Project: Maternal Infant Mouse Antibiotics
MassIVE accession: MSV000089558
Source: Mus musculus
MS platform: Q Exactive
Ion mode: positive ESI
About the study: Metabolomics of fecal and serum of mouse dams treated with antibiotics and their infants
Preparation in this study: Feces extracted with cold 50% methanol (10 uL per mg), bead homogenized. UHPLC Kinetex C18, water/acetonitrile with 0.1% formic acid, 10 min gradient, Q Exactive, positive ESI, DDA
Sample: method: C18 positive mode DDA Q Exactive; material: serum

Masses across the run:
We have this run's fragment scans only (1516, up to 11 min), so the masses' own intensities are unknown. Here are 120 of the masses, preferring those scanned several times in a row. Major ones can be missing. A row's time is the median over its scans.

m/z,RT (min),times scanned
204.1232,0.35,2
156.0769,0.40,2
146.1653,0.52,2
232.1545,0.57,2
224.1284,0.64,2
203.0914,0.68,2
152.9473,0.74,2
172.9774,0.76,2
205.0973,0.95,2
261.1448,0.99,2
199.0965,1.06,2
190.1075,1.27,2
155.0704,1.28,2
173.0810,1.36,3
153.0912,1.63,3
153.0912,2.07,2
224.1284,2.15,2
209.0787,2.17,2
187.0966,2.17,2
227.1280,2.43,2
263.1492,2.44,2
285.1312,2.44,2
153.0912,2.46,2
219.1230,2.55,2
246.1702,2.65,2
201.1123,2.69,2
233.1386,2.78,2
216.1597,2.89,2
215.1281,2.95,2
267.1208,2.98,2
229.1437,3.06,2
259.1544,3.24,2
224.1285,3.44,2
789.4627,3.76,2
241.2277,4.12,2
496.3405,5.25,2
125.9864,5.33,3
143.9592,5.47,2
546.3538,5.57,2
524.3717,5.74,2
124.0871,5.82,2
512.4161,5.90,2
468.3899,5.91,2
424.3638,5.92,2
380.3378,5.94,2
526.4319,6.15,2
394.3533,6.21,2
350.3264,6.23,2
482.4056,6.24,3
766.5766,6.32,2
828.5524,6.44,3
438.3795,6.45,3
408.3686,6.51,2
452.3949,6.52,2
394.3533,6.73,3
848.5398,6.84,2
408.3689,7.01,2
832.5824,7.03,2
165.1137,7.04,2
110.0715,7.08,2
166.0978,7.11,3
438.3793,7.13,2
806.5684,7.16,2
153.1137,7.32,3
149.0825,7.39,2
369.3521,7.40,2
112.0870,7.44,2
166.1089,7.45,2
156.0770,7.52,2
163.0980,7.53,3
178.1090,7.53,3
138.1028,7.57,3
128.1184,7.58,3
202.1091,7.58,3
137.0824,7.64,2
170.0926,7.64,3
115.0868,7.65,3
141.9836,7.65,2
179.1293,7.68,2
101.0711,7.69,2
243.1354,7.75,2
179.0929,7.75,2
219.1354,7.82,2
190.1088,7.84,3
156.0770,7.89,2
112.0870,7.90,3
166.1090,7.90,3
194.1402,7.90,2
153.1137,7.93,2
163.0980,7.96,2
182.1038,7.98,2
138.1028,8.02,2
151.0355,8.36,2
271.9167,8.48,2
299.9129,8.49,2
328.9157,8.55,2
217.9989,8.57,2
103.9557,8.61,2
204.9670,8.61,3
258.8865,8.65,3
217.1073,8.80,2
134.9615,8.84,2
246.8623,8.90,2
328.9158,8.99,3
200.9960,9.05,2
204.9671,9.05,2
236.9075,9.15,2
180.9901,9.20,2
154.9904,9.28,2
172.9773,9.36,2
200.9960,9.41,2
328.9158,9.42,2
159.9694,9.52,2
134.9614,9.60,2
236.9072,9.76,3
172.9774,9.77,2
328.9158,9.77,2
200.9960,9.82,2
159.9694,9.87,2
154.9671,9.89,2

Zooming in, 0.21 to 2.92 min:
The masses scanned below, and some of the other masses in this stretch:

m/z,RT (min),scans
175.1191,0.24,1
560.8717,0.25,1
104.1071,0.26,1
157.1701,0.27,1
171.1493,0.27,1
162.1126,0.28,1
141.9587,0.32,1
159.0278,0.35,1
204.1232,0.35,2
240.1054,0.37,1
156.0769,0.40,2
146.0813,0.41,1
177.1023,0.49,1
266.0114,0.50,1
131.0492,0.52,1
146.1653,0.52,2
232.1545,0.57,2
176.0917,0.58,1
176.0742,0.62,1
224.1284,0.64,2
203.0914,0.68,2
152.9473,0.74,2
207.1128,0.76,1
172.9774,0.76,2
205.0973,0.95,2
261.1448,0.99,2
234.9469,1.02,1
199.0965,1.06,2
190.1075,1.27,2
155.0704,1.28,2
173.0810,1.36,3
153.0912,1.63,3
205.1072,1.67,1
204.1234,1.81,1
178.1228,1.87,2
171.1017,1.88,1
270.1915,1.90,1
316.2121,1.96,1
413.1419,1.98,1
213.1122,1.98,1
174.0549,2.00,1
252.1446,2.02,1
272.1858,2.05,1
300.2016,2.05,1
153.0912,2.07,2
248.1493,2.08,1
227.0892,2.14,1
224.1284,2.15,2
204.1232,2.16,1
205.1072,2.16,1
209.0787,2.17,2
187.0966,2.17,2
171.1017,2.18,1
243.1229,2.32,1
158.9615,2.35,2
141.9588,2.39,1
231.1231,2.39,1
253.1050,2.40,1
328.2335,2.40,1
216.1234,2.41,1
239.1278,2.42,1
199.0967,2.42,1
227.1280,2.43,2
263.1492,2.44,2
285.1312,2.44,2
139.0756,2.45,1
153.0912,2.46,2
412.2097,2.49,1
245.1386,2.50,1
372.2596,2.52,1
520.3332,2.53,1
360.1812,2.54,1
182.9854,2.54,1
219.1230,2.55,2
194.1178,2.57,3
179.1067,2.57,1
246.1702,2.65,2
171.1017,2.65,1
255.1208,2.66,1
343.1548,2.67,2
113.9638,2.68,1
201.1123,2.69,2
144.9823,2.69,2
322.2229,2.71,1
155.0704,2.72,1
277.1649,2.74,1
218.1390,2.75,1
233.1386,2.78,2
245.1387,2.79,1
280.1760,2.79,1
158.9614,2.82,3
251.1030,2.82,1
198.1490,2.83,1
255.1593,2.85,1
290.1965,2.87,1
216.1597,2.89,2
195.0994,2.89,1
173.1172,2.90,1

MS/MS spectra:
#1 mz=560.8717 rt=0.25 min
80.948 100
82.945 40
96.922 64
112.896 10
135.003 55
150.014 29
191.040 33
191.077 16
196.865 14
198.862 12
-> Reads as inorganic or metal-containing ion. Estimated probability 0.80.

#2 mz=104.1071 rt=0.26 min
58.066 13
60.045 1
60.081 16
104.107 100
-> Composition C5H14NO+; not identified further. Estimated probability 1.00.
Peak assignments: 58.066: C3H8N+; 60.081: C3H10N+; 104.107: precursor

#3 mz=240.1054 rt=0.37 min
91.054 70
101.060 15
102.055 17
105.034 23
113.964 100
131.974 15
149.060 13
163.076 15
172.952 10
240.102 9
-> Likely formula C12H17NO2S ([M+H]+, ion C12H18NO2S+). Estimated probability 0.95.
Peak assignments: 91.054: C7H7+; 101.060: C5H9O2+; 102.055: C4H8NO2+; 105.034: C7H5O+; 113.964: C3NO2S+; 149.060: C9H9O2+; 163.076: C10H11O2+

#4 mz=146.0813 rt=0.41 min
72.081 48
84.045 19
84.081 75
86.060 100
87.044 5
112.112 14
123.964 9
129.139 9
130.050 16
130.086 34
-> Likely formula C6H11NO3 ([M+H]+, ion C6H12NO3+). Estimated probability 0.85.
Peak assignments: 72.081: C4H10N+; 84.045: C4H6NO+; 84.081: C5H10N+; 86.060: C4H8NO+; 87.044: C4H7O2+; 130.050: C5H8NO3+

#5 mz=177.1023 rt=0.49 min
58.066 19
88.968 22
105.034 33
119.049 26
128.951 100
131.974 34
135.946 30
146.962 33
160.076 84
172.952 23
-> Tentative composition C10H13N2O+. Much of the strong signal is not assigned to this ion.

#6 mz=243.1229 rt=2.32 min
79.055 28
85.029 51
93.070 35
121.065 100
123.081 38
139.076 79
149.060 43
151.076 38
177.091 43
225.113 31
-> Precursor loses H2O to 225.113. Low-mass fragments fit 151.076 C9H11O2+, 139.076 C8H11O2+, 123.081 C8H11O+, 121.065 C8H9O+, 93.070 C7H9+, 85.029 C4H5O2+, 79.055 C6H7+. No formula scored well. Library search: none.

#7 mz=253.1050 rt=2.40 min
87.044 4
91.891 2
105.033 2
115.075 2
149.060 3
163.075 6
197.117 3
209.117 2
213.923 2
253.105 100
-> Tentative composition C11H18NaO5+. This ion alone may not settle the call. Estimated probability 0.85.
Peak assignments: 87.044: C4H7O2+; 105.033: C7H5O+; 115.075: C6H11O2+; 149.060: C9H9O2+; 163.075: C10H11O2+; 253.105: precursor

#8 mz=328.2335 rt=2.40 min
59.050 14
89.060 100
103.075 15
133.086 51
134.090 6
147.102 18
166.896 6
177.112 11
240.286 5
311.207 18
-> [M+NH4]+ of C14H30O7; best candidate, uncertain: COCCOCCOCCOCCOCCOCCOC. Estimated probability 0.59.
Ranked candidates for C14H30O7 [M+NH4]+: COCCOCCOCCOCCOCCOCCOC: 0.59; something else: 0.41
Peak assignments: 59.050: C3H7O+; 89.060: C4H9O2+; 103.075: C5H11O2+; 133.086: C6H13O3+; 147.102: C7H15O3+; 177.112: C8H17O4+; 311.207: C14H31O7+

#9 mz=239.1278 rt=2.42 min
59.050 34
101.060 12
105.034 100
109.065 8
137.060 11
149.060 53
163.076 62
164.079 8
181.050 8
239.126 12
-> Tentative composition C13H19O4+. Estimated probability 0.71.
Peak assignments: 59.050: C3H7O+; 101.060: C5H9O2+; 105.034: C7H5O+; 109.065: C7H9O+; 137.060: C8H9O2+; 149.060: C9H9O2+; 163.076: C10H11O2+; 181.050: C9H9O4+; 239.126: precursor

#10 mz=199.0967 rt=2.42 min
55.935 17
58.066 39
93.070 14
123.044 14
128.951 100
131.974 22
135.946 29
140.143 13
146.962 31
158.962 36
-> Composition C10H15O4+; not identified further. A better scan would help confirm this. Much of the strong signal is not assigned to this ion.

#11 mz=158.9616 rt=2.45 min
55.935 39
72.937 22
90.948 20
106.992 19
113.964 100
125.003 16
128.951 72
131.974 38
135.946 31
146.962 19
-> Reads as salt cluster ion. Estimated probability 0.80.

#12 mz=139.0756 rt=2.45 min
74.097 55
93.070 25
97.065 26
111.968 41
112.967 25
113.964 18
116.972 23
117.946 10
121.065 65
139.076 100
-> Likely formula C8H10O2 ([M+H]+, ion C8H11O2+).

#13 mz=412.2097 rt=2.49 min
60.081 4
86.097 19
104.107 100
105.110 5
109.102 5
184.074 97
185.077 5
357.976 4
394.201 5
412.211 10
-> A weak lead: LPC 9:1;O, C17H34NO8P, [M+H]+. Estimated probability 0.74.
Peak assignments: 86.097: C5H12N+; 104.107: C5H14NO+; 109.102: C8H13+; 184.074: C5H15NO4P+; 412.211: precursor

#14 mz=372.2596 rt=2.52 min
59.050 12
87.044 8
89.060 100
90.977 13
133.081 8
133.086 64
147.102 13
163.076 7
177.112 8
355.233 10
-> Likely formula C16H34O8 ([M+NH4]+, ion C16H38NO8+). A better scan would help confirm this. Estimated probability 0.92.
Ranked candidates for C16H34O8 [M+NH4]+: COCCOCCOCCOCCOCCOCCOCCOC: 0.13; something else: 0.87
Peak assignments: 59.050: C3H7O+; 87.044: C4H7O2+; 89.060: C4H9O2+; 133.086: C6H13O3+; 147.102: C7H15O3+; 163.076: C10H11O2+; 177.112: C8H17O4+; 355.233: C16H35O8+

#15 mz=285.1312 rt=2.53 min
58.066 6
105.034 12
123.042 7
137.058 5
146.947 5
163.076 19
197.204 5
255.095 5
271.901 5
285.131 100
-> Composition C12H22NaO6+; not identified further. This ion alone may not settle the call.

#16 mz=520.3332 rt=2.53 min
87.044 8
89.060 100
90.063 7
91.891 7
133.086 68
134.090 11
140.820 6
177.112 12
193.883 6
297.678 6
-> Likely undecaethylene glycol, OCCOCCOCCOCCOCCOCCOCCOCCOCCOCCOCCO (C22H46O12, [M+NH4]+). A better scan would help confirm this. Estimated probability 0.74.
Ranked candidates for C22H46O12 [M+NH4]+: undecaethylene glycol, OCCOCCOCCOCCOCCOCCOCCOCCOCCOCCOCCO: 0.74; something else: 0.26
Peak assignments: 87.044: C4H7O2+; 89.060: C4H9O2+; 133.086: C6H13O3+; 177.112: C8H17O4+

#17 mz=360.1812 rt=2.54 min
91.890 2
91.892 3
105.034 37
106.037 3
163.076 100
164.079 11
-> [M+NH4]+ of C20H22O5; best candidate, uncertain: Di(propylene glycol) dibenzoate, CC(COCC(C)OC(=O)c1ccccc1)OC(=O)c1ccccc1. Estimated probability 0.63.
Ranked candidates for C20H22O5 [M+NH4]+: Di(propylene glycol) dibenzoate, CC(COCC(C)OC(=O)c1ccccc1)OC(=O)c1ccccc1: 0.63; 2-(2-benzoyloxypropoxy)propyl benzoate, CC(COC(=O)c1ccccc1)OCC(C)OC(=O)c1ccccc1: 0.14; 2-(1-benzoyloxypropan-2-yloxy)propyl benzoate, CC(COC(=O)c1ccccc1)OC(C)COC(=O)c1ccccc1: 0.06; 3-(3-benzoyloxypropoxy)propyl benzoate, O=C(OCCCOCCCOC(=O)c1ccccc1)c1ccccc1: 0.04; something else: 0.13
Peak assignments: 105.034: C7H5O+; 163.076: C10H11O2+

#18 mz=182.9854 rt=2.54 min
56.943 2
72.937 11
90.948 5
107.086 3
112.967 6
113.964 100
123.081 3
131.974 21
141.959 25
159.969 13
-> Reads as inorganic or metal-containing ion. Estimated probability 0.80.

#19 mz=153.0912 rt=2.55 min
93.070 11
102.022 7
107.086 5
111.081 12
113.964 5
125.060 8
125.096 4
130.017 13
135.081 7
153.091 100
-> Composition C9H13O2+; not identified further. Estimated probability 0.99.
Peak assignments: 93.070: C7H9+; 107.086: C8H11+; 111.081: C7H11O+; 125.060: C7H9O2+; 125.096: C8H13O+; 135.081: C9H11O+; 153.091: precursor

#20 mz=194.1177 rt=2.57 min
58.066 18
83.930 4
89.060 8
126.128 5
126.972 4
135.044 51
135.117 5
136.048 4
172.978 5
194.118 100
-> Tentative composition C11H16NO2+. Estimated probability 0.66.
Ranked candidates for C11H16NO2 [M]+: (3-carboxyphenyl)methyl-trimethylazanium, C[N+](C)(C)Cc1cccc(C(=O)O)c1: 0.36; (4-carboxyphenyl)methyl-trimethylazanium, C[N+](C)(C)Cc1ccc(C(=O)O)cc1: 0.05; something else: 0.59
Peak assignments: 58.066: C3H8N+; 135.044: C8H7O2+; 135.117: C10H15+; 194.118: precursor

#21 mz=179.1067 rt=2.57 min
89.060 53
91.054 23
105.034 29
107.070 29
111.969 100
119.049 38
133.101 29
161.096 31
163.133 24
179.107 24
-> Likely formula C11H14O2 ([M+H]+, ion C11H15O2+). Estimated probability 0.88.
Peak assignments: 91.054: C7H7+; 105.034: C7H5O+; 119.049: C8H7O+; 133.101: C10H13+; 161.096: C11H13O+; 179.107: precursor

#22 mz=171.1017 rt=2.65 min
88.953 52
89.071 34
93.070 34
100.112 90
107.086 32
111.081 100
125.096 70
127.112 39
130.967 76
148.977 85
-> Likely formula C9H14O3 ([M+H]+, ion C9H15O3+).

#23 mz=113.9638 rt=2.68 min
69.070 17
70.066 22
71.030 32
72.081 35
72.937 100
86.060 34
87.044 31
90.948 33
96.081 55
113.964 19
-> Reads as iron adduct ion (FeC2H4NO+). A better scan would help confirm this. Estimated probability 0.95.

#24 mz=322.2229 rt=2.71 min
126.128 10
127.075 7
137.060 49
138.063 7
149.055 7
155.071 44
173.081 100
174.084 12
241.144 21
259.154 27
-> Likely formula C15H28O6 ([M+NH4]+, ion C15H32NO6+). Estimated probability 0.79.
Peak assignments: 127.075: C7H11O2+; 137.060: C8H9O2+; 155.071: C8H11O3+; 173.081: C8H13O4+; 241.144: C13H21O4+; 259.154: C13H23O5+

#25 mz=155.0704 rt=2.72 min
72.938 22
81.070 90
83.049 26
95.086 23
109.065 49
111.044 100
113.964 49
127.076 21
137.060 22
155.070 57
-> Precursor loses H2O to 137.060, CO to 127.076, CH2O2 to 109.065, C2H2O3 to 81.070. Low-mass fragments fit 137.060 C8H9O2+, 127.076 C7H11O2+, 111.044 C6H7O2+, 109.065 C7H9O+, 95.086 C7H11+, 83.049 C5H7O+, 81.070 C6H9+. No formula scored well. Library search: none.

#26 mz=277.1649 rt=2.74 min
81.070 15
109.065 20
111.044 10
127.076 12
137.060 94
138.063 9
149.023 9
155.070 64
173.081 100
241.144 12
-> Tentative composition C13H25O6+. Estimated probability 0.82.
Peak assignments: 81.070: C6H9+; 109.065: C7H9O+; 111.044: C6H7O2+; 127.076: C7H11O2+; 137.060: C8H9O2+; 173.081: C8H13O4+; 241.144: C13H21O4+

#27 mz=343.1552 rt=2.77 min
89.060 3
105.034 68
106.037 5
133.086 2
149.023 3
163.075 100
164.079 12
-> [M+H]+ of C20H22O5; best candidate, uncertain: Di(propylene glycol) dibenzoate, CC(COCC(C)OC(=O)c1ccccc1)OC(=O)c1ccccc1. Estimated probability 0.61.
Ranked candidates for C20H22O5 [M+H]+: Di(propylene glycol) dibenzoate, CC(COCC(C)OC(=O)c1ccccc1)OC(=O)c1ccccc1: 0.61; 2-(2-benzoyloxypropoxy)propyl benzoate, CC(COC(=O)c1ccccc1)OCC(C)OC(=O)c1ccccc1: 0.11; 3-(3-benzoyloxypropoxy)propyl benzoate, O=C(OCCCOCCCOC(=O)c1ccccc1)c1ccccc1: 0.10; 2-(1-benzoyloxypropan-2-yloxy)propyl benzoate, CC(COC(=O)c1ccccc1)OC(C)COC(=O)c1ccccc1: 0.09; something else: 0.09
Peak assignments: 105.034: C7H5O+; 163.075: C10H11O2+

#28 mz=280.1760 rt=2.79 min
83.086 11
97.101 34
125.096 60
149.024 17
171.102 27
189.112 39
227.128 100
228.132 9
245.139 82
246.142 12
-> Composition C12H26NO6+; not identified further. Estimated probability 1.00.
Peak assignments: 83.086: C6H11+; 97.101: C7H13+; 125.096: C8H13O+; 171.102: C9H15O3+; 189.112: C9H17O4+; 227.128: C12H19O4+; 245.139: C12H21O5+

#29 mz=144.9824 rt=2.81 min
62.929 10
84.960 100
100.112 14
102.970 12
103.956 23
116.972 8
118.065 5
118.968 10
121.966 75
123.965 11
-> Reads as inorganic or metal-containing ion. Estimated probability 0.80.

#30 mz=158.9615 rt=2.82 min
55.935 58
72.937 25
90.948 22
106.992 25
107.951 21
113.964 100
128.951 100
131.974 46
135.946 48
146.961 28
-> Reads as salt cluster ion. Estimated probability 0.80.

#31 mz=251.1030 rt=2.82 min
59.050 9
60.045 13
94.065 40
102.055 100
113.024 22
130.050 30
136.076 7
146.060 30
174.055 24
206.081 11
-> Tentatively methyl 4-(2-aminophenyl)-2-formamido-4-oxobutanoate, COC(=O)C(CC(=O)c1ccccc1N)NC=O or a related isomer (C12H14N2O4, [M+H]+). Estimated probability 0.51. Class: Carboxylic acids and derivatives.
Ranked candidates for C12H14N2O4 [M+H]+: methyl 4-(2-aminophenyl)-2-formamido-4-oxobutanoate, COC(=O)C(CC(=O)c1ccccc1N)NC=O: 0.34; something else: 0.66
Peak assignments: 59.050: C3H7O+; 60.045: C2H6NO+; 94.065: C6H8N+; 102.055: C4H8NO2+; 113.024: C5H5O3+; 130.050: C5H8NO3+; 136.076: C8H10NO+; 146.060: C9H8NO+; 174.055: C10H8NO2+; 206.081: C11H12NO3+

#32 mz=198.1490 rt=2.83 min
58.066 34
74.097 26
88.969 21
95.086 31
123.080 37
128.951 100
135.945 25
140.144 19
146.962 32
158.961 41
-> Tentative composition C11H20NO2+. Estimated probability 0.57.
Peak assignments: 95.086: C7H11+; 123.080: C8H11O+

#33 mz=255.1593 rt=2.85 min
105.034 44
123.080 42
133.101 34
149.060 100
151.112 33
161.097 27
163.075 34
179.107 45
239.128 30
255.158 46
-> Tentative composition C14H23O4+. Estimated probability 0.89.
Ranked candidates for C14H22O4 [M+H]+: Dihydroartemisinin impurity F, CC(=O)CCC1C(=O)C(C(C)C(=O)O)CCC1C: 0.10; CC1(C)OC(=O)C=C(CC(C)(O)C2CCCC2)O1: 0.04; something else: 0.86
Peak assignments: 105.034: C7H5O+; 123.080: C8H11O+; 133.101: C10H13+; 151.112: C10H15O+; 161.097: C11H13O+; 179.107: C11H15O2+; 239.128: C13H19O4+; 255.158: precursor

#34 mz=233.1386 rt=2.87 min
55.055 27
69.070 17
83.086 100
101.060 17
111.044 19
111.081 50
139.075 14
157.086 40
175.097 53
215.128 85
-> Tentatively 8-(3-hydroxypropoxy)-8-oxooctanoic acid, O=C(O)CCCCCCC(=O)OCCCO or a related isomer (C11H20O5, [M+H]+). Estimated probability 0.52.
Ranked candidates for C11H20O5 [M+H]+: 8-(3-hydroxypropoxy)-8-oxooctanoic acid, O=C(O)CCCCCCC(=O)OCCCO: 0.38; CC(O)COC(=O)CCCCCCC(=O)O (in silico): 0.04; something else: 0.58
Peak assignments: 55.055: C4H7+; 69.070: C5H9+; 83.086: C6H11+; 101.060: C5H9O2+; 111.044: C6H7O2+; 111.081: C7H11O+; 139.075: C8H11O2+; 157.086: C8H13O3+; 175.097: C8H15O4+; 215.128: C11H19O4+

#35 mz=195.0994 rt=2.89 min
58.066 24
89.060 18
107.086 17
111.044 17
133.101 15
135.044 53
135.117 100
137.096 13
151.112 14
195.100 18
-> Tentative composition C9H16NaO3+. Much of the strong signal is not assigned to this ion.

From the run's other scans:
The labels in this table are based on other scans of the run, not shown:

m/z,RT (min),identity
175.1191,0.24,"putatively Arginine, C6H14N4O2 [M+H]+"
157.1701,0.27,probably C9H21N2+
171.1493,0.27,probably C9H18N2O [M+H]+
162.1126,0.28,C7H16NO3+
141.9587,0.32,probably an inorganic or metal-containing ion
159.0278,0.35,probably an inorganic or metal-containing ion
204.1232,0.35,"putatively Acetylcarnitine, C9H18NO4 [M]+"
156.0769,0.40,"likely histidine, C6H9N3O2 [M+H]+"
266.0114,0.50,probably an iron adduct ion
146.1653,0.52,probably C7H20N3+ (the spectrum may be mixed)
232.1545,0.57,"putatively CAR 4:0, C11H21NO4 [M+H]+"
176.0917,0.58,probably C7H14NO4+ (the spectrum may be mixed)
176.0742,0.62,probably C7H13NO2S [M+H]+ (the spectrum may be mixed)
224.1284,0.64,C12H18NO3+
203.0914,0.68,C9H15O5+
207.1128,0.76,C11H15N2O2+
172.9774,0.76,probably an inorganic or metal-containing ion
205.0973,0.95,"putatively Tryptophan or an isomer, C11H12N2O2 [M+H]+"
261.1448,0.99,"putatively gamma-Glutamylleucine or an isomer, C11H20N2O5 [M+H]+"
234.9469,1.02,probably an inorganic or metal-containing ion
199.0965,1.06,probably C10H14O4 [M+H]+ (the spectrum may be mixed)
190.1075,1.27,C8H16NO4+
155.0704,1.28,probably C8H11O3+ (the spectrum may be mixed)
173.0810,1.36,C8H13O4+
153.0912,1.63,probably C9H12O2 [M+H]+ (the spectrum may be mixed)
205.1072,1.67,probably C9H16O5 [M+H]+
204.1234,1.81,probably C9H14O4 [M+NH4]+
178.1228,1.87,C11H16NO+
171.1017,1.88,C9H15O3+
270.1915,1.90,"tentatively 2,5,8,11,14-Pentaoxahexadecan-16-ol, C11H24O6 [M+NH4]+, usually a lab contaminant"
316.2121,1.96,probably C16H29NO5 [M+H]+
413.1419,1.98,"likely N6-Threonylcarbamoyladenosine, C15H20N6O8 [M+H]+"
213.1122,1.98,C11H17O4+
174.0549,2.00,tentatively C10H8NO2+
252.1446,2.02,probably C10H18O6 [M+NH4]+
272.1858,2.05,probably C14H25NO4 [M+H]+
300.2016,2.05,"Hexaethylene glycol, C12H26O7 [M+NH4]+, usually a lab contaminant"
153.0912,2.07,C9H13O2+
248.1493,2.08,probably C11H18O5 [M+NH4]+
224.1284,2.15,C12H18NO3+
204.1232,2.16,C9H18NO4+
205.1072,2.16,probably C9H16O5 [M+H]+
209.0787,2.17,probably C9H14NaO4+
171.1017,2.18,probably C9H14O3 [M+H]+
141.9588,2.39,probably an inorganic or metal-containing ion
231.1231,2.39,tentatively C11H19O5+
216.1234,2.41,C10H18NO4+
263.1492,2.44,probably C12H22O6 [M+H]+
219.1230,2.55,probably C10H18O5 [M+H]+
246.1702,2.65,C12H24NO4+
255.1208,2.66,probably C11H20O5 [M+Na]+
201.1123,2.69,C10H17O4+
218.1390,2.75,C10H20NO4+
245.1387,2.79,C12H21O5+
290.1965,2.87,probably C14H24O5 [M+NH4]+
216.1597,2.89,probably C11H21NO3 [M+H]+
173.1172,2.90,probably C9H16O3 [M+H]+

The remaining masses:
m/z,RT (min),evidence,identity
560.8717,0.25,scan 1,probably an inorganic or metal-containing ion
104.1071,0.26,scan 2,C5H14NO+
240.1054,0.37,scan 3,probably C12H17NO2S [M+H]+
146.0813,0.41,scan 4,probably C6H11NO3 [M+H]+
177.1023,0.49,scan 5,tentatively C10H13N2O+ (the spectrum may be mixed)
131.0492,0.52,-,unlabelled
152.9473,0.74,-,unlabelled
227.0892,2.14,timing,probably [M+Na]+ of the molecule that gives 205.1072 (C9H16O5)
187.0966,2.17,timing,probably [M+H-H2O]+ of the molecule that gives 205.1072 (C9H16O5)
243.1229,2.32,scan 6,unlabelled
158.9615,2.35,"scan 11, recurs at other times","probably a salt cluster ion (perhaps background, or a peak's tail)"
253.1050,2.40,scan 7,tentatively C11H18NaO5+
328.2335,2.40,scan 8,"tentatively COCCOCCOCCOCCOCCOCCOC, C14H30O7 [M+NH4]+, usually a lab contaminant"
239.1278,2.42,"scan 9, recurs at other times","tentatively C13H19O4+ (perhaps background, or a peak's tail)"
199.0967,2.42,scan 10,probably C10H15O4+ (the spectrum may be mixed)
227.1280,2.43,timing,probably [M+H-2H2O]+ of the molecule that gives 263.1492 (C12H22O6)
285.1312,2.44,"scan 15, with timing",probably [M+Na]+ of the molecule that gives 263.1492 (C12H22O6)
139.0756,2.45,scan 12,probably C8H10O2 [M+H]+
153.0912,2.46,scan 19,C9H13O2+
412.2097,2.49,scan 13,"tentatively LPC 9:1;O, C17H34NO8P [M+H]+"
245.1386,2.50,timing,probably [M+H-H2O]+ of the molecule that gives 263.1492 (C12H22O6)
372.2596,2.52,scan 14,probably C16H34O8 [M+NH4]+
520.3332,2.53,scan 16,"likely undecaethylene glycol, C22H46O12 [M+NH4]+, usually a lab contaminant"
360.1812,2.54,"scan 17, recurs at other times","tentatively Di(propylene glycol) dibenzoate, C20H22O5 [M+NH4]+, usually a lab contaminant (perhaps background, or a peak's tail)"
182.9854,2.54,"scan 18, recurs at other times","probably an inorganic or metal-containing ion (perhaps background, or a peak's tail)"
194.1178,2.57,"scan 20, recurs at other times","tentatively C11H16NO2+ (perhaps background, or a peak's tail)"
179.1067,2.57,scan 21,probably C11H14O2 [M+H]+
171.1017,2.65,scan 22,probably C9H14O3 [M+H]+
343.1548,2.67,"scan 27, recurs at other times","tentatively Di(propylene glycol) dibenzoate, C20H22O5 [M+H]+, usually a lab contaminant (perhaps background, or a peak's tail)"
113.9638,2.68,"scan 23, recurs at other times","probably an iron adduct ion (perhaps background, or a peak's tail)"
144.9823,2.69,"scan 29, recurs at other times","probably an inorganic or metal-containing ion (perhaps background, or a peak's tail)"
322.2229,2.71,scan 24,probably C15H28O6 [M+NH4]+
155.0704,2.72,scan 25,unlabelled
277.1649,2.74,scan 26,tentatively C13H25O6+
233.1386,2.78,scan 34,"tentatively 8-(3-hydroxypropoxy)-8-oxooctanoic acid or an isomer, C11H20O5 [M+H]+"
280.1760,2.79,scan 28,C12H26NO6+
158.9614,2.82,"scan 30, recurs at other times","probably a salt cluster ion (perhaps background, or a peak's tail)"
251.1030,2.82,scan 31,"tentatively methyl 4-(2-aminophenyl)-2-formamido-4-oxobutanoate or an isomer, C12H14N2O4 [M+H]+"
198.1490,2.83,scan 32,tentatively C11H20NO2+
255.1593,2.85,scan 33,tentatively C14H23O4+
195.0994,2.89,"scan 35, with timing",probably [M+Na]+ of the molecule that gives 173.1172 (C9H16O3)

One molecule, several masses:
- At 2.16 min, 3 masses probably come from one molecule, C9H16O5: 205.1072 [M+H]+, 227.0892 [M+Na]+ and 187.0966 [M+H-H2O]+.
- At 2.44 min, 4 masses probably come from one molecule, C12H22O6: 263.1492 [M+H]+, 285.1312 [M+Na]+, 245.1386 [M+H-H2O]+ and 227.1280 [M+H-2H2O]+.
- At 2.90 min, 2 masses probably come from one molecule, C9H16O3: 173.1172 [M+H]+ and 195.0994 [M+Na]+.